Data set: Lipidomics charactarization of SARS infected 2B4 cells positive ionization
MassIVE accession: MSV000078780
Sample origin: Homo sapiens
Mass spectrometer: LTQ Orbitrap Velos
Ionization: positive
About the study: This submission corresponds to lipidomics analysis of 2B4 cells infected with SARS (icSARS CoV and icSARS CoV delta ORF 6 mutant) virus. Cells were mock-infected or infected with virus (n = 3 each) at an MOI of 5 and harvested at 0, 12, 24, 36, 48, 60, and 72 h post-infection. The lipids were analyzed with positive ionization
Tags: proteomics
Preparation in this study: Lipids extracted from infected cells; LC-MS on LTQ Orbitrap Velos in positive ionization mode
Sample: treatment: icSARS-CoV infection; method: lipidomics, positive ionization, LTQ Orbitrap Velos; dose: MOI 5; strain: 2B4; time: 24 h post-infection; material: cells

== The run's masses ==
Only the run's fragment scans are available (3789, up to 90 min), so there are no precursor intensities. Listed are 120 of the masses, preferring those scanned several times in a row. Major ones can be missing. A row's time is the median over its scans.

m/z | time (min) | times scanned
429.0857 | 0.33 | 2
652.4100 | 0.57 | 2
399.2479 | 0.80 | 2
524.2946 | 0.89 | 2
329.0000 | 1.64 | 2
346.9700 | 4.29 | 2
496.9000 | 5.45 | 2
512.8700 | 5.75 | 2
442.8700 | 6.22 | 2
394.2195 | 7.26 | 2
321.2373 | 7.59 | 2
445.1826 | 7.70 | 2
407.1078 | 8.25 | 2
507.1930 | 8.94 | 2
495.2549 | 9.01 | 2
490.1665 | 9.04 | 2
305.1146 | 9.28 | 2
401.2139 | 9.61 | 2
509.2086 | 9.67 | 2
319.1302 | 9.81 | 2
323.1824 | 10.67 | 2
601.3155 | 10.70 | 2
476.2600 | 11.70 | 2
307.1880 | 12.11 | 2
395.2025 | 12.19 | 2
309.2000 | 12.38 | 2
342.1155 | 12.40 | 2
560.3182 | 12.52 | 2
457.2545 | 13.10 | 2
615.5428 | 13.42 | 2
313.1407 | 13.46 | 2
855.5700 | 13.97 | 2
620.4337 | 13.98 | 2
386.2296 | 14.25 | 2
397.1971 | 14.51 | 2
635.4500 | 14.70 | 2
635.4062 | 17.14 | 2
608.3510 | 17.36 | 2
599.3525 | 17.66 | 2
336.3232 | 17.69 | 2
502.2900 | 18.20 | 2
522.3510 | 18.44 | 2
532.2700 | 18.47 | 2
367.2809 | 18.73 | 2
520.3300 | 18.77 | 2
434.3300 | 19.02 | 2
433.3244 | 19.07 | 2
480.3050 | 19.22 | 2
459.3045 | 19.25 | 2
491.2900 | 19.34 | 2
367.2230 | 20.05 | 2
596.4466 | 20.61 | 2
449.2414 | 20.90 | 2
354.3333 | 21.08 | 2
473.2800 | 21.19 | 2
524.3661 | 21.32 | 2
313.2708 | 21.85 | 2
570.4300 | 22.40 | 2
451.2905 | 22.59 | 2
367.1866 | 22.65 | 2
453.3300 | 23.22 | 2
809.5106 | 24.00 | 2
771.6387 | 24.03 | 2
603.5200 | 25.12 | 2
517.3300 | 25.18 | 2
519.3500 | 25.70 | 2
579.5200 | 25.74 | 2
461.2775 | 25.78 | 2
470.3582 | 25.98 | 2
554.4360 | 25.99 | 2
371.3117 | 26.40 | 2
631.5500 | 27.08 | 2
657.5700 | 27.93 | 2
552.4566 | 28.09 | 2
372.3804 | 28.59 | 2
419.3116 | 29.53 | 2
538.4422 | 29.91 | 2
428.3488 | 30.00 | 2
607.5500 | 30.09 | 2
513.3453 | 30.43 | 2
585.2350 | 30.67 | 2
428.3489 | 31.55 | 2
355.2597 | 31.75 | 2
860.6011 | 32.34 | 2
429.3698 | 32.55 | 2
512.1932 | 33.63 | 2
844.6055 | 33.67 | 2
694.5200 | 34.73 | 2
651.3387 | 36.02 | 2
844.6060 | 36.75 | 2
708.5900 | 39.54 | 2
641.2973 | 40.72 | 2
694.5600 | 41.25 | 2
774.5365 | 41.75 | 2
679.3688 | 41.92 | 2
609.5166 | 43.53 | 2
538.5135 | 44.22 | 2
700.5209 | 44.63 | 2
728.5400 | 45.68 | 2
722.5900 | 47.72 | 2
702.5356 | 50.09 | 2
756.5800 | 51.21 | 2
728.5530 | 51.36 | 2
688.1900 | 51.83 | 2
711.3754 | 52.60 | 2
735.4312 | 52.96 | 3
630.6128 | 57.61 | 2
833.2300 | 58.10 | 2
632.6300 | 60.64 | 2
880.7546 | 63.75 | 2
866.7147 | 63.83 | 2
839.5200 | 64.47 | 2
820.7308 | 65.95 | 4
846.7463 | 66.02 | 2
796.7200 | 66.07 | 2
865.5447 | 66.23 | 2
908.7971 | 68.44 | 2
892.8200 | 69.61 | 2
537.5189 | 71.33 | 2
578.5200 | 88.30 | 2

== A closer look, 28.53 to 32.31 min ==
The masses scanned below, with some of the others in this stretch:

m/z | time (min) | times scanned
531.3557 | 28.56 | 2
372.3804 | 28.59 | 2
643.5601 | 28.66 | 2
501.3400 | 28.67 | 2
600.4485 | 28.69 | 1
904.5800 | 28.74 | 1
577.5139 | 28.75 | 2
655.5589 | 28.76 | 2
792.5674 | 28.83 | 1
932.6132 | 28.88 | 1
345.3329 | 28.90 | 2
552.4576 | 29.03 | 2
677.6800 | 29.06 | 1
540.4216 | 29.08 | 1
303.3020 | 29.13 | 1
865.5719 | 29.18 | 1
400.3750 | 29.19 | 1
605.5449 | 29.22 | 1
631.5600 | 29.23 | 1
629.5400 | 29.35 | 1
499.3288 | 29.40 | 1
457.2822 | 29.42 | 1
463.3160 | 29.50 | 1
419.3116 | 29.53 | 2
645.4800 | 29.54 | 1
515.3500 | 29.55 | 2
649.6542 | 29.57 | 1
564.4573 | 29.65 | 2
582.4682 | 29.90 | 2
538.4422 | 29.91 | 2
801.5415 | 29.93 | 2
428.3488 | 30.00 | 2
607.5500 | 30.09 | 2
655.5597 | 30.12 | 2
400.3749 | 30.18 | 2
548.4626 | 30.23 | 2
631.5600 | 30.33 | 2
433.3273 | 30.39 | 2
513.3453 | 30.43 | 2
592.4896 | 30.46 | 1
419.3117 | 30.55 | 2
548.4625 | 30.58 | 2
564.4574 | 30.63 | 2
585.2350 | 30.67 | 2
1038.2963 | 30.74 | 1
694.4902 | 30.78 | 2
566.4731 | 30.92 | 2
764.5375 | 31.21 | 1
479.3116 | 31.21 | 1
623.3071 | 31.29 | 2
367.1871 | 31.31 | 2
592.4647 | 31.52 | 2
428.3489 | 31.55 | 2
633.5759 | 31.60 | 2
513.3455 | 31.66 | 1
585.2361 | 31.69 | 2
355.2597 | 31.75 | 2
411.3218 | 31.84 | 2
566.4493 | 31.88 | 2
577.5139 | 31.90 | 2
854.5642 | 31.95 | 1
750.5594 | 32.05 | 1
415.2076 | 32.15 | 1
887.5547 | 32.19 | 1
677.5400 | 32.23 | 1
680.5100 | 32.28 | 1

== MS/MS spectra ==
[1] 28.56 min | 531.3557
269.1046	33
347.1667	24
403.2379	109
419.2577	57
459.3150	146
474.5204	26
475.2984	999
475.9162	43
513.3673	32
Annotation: Ion formula probably C32H52O4P+. A better scan would help confirm this.

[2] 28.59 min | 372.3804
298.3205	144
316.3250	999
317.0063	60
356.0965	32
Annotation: Ion formula probably C23H50NO2+. Some main peaks are unassigned, so the spectrum may be mixed.

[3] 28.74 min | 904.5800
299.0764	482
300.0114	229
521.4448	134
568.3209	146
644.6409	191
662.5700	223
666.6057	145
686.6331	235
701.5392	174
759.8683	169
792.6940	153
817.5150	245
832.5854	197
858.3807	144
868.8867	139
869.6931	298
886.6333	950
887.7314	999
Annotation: Ion formula probably C47H87NO13P+. A better scan would help confirm this. Some main peaks are unassigned, so the spectrum may be mixed.

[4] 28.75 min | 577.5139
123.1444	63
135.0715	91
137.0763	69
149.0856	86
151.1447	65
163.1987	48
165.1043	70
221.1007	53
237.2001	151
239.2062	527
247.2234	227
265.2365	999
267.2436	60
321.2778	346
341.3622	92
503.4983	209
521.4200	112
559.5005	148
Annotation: Ion formula probably C37H69O4+.

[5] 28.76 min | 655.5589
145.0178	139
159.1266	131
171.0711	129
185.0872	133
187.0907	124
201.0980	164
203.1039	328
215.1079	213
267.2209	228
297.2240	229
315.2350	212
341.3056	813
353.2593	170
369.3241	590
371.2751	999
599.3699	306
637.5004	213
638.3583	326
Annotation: The ion is C43H75O4+. A better scan would help confirm this.

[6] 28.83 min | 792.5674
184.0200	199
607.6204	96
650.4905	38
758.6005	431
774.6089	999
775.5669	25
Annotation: Ion formula probably C42H83NO10P+. Some main peaks are unassigned, so the spectrum may be mixed.

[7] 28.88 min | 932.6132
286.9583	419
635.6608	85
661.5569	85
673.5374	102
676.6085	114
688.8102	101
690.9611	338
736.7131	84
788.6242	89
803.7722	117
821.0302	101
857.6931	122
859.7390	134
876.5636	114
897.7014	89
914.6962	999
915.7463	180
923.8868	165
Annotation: Ion formula probably C49H91NO13P+. Some main peaks are unassigned, so the spectrum may be mixed.

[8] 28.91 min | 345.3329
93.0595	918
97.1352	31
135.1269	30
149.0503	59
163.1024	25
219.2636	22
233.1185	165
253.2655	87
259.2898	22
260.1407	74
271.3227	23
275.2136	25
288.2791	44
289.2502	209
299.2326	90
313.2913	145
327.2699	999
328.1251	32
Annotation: Ion formula probably C21H45O3+. A better scan would help confirm this. Some main peaks are unassigned, so the spectrum may be mixed.

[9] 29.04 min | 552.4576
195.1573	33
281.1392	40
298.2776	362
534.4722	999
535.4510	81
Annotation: Ion formula probably C33H62NO5+. A better scan would help confirm this.

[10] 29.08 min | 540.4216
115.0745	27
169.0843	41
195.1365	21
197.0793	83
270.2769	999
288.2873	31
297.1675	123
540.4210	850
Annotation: Ion formula probably C31H58NO6+. A better scan would help confirm this. (p = 0.79).
Annotated peaks: 540.4210 = C31H58NO6+ precursor; 297.1675 = C16H25O5+; 270.2769 = C17H36NO+; 197.0793 = C10H13O4+; 169.0843 = C9H13O3+

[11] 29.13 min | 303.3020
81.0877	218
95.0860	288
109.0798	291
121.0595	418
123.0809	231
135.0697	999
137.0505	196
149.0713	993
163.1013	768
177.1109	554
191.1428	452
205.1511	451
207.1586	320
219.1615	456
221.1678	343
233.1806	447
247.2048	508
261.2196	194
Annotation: The ion is C22H39+. A better scan would help confirm this. Some main peaks are unassigned, so the spectrum may be mixed.

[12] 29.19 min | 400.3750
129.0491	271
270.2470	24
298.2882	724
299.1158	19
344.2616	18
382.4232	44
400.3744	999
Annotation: Ion formula probably C24H50NO3+. A better scan would help confirm this.

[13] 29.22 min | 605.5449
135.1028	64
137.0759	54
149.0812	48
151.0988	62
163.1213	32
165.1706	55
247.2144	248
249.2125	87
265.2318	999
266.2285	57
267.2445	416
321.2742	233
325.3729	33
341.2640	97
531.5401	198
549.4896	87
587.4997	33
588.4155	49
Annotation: The ion is C39H73O4+. A better scan would help confirm this.

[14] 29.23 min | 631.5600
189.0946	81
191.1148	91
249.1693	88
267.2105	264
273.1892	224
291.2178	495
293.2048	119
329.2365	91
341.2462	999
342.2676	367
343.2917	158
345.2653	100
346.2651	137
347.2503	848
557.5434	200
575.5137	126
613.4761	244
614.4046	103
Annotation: Ion formula probably C41H75O4+.

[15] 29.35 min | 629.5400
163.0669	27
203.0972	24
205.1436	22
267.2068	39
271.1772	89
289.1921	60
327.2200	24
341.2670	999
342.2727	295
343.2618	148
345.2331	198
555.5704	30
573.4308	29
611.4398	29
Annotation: Tentative formulas, best first: C36H73N2O6+ 0.34.

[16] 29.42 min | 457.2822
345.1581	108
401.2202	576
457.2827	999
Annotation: Ion C28H42O3P+, likely [M+H]+ of C28H41O3P; structure open. (p = 0.71).
Candidates for C28H41O3P [M+H]+, with the chance of each: CC(C)(C)c1cc(C(C)(C)C)c2op(O)oc3c(C(C)(C)C)cc(C(C)(C)C)cc3c2c1 (27%); other (73%)
Annotated peaks: 457.2827 = C28H42O3P+ precursor; 401.2202 = C24H34O3P+; 345.1581 = C20H26O3P+

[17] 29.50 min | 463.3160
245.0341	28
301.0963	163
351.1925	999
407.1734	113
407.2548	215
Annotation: Tentative formulas, best first: C31H43O3+ 0.48. Mass differences fit C4H8 to 407.2548.

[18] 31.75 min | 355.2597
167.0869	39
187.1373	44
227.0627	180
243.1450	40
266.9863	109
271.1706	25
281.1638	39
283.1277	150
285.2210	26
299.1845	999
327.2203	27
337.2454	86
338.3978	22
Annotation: Ion formula probably C24H35O2+. A better scan would help confirm this. Some main peaks are unassigned, so the spectrum may be mixed.

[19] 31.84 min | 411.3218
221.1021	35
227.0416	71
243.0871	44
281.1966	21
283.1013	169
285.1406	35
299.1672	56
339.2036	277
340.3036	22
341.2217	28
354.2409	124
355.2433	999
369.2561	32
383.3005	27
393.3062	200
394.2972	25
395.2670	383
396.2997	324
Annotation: Ion formula probably C28H43O2+. A better scan would help confirm this. Some main peaks are unassigned, so the spectrum may be mixed.

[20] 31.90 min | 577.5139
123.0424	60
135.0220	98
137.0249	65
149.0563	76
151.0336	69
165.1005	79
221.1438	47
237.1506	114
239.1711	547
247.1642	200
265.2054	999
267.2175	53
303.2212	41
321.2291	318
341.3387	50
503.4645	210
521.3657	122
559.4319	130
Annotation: The ion is C37H69O4+. A better scan would help confirm this.

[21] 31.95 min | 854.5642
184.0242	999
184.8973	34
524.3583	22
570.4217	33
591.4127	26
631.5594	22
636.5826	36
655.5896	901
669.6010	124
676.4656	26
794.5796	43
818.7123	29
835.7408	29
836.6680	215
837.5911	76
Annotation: Ion formula probably C50H81NO8P+. A better scan would help confirm this.

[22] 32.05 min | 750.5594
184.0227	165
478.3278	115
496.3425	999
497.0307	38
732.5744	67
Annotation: Ion formula probably C40H81NO9P+. A better scan would help confirm this.

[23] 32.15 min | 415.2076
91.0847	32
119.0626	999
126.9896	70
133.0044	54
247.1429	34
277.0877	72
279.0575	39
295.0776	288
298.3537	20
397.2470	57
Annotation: Ion formula probably C24H31O6+. A better scan would help confirm this. Some main peaks are unassigned, so the spectrum may be mixed.

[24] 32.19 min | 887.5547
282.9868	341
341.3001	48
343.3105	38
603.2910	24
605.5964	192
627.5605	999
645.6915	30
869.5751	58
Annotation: Ion C45H85NaO13P+, likely [M+Na]+ of C45H85O13P; structure open. A better scan would help confirm this. (p = 0.91)

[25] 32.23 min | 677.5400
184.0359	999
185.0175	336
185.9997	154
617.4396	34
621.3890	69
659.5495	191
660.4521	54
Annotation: Ion formula probably C43H74NaO4+. Another ion of the same compound would help confirm this. Some main peaks are unassigned, so the spectrum may be mixed.

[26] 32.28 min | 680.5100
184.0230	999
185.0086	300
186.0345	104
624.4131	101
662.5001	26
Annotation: Tentative formulas, best first: C36H76NO6P2+ 0.29.

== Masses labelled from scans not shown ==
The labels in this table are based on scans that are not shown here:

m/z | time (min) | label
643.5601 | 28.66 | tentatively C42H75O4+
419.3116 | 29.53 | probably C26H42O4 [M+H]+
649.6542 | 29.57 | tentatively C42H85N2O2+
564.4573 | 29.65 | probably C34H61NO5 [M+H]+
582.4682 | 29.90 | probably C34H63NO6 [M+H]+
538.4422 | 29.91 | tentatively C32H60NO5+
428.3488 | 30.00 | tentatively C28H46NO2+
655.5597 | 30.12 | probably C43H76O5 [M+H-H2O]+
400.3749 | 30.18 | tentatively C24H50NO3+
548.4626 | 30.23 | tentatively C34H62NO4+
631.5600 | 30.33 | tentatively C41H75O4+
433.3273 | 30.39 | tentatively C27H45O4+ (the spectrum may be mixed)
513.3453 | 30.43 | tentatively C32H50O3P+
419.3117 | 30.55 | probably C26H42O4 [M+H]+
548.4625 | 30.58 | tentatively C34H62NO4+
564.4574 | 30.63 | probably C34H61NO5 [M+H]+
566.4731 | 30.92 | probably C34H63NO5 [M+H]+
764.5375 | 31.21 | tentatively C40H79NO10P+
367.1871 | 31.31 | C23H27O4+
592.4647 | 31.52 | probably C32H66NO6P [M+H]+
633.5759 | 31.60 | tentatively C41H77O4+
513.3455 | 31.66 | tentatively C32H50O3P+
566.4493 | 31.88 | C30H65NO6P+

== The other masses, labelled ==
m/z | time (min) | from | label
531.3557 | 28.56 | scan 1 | tentatively C32H52O4P+
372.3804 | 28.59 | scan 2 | tentatively C23H50NO2+ (the spectrum may be mixed)
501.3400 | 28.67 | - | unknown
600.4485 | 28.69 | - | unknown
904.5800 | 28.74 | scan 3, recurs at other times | tentatively C47H87NO13P+ (the spectrum may be mixed) (perhaps background, or a peak's tail)
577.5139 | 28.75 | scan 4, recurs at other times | tentatively C37H69O4+ (perhaps background, or a peak's tail)
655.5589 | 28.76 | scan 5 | probably C43H75O4+
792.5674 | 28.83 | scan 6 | tentatively C42H83NO10P+ (the spectrum may be mixed)
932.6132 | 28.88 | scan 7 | tentatively C49H91NO13P+ (the spectrum may be mixed)
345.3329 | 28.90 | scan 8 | tentatively C21H45O3+ (the spectrum may be mixed)
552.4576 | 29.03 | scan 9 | tentatively C33H62NO5+
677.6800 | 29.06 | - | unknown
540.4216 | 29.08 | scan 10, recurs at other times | tentatively C31H58NO6+ (perhaps background, or a peak's tail)
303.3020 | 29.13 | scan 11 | probably C22H39+ (the spectrum may be mixed)
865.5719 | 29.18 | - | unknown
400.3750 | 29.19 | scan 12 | tentatively C24H50NO3+
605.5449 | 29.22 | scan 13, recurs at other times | probably C39H73O4+ (perhaps background, or a peak's tail)
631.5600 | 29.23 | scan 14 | tentatively C41H75O4+
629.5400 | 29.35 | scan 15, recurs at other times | unknown (perhaps background, or a peak's tail)
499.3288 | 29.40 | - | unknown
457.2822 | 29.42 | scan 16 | probably C28H41O3P [M+H]+
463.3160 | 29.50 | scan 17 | unknown
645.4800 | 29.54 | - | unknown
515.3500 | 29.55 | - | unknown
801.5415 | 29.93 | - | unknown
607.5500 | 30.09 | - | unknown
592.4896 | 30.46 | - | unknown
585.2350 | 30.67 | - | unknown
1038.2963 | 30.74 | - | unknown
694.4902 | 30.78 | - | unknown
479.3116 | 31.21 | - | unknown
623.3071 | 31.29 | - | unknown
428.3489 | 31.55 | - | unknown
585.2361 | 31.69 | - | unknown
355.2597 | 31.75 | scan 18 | tentatively C24H35O2+ (the spectrum may be mixed)
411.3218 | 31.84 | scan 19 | tentatively C28H43O2+ (the spectrum may be mixed)
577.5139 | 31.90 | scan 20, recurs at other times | probably C37H69O4+ (perhaps background, or a peak's tail)
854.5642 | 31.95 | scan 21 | tentatively C50H81NO8P+
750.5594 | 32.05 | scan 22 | tentatively C40H81NO9P+
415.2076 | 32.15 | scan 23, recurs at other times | tentatively C24H31O6+ (the spectrum may be mixed) (perhaps background, or a peak's tail)
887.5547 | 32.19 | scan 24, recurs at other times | probably C45H85O13P [M+Na]+ (perhaps background, or a peak's tail)
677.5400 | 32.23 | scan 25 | tentatively C43H74NaO4+ (the spectrum may be mixed)
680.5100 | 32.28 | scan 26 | unknown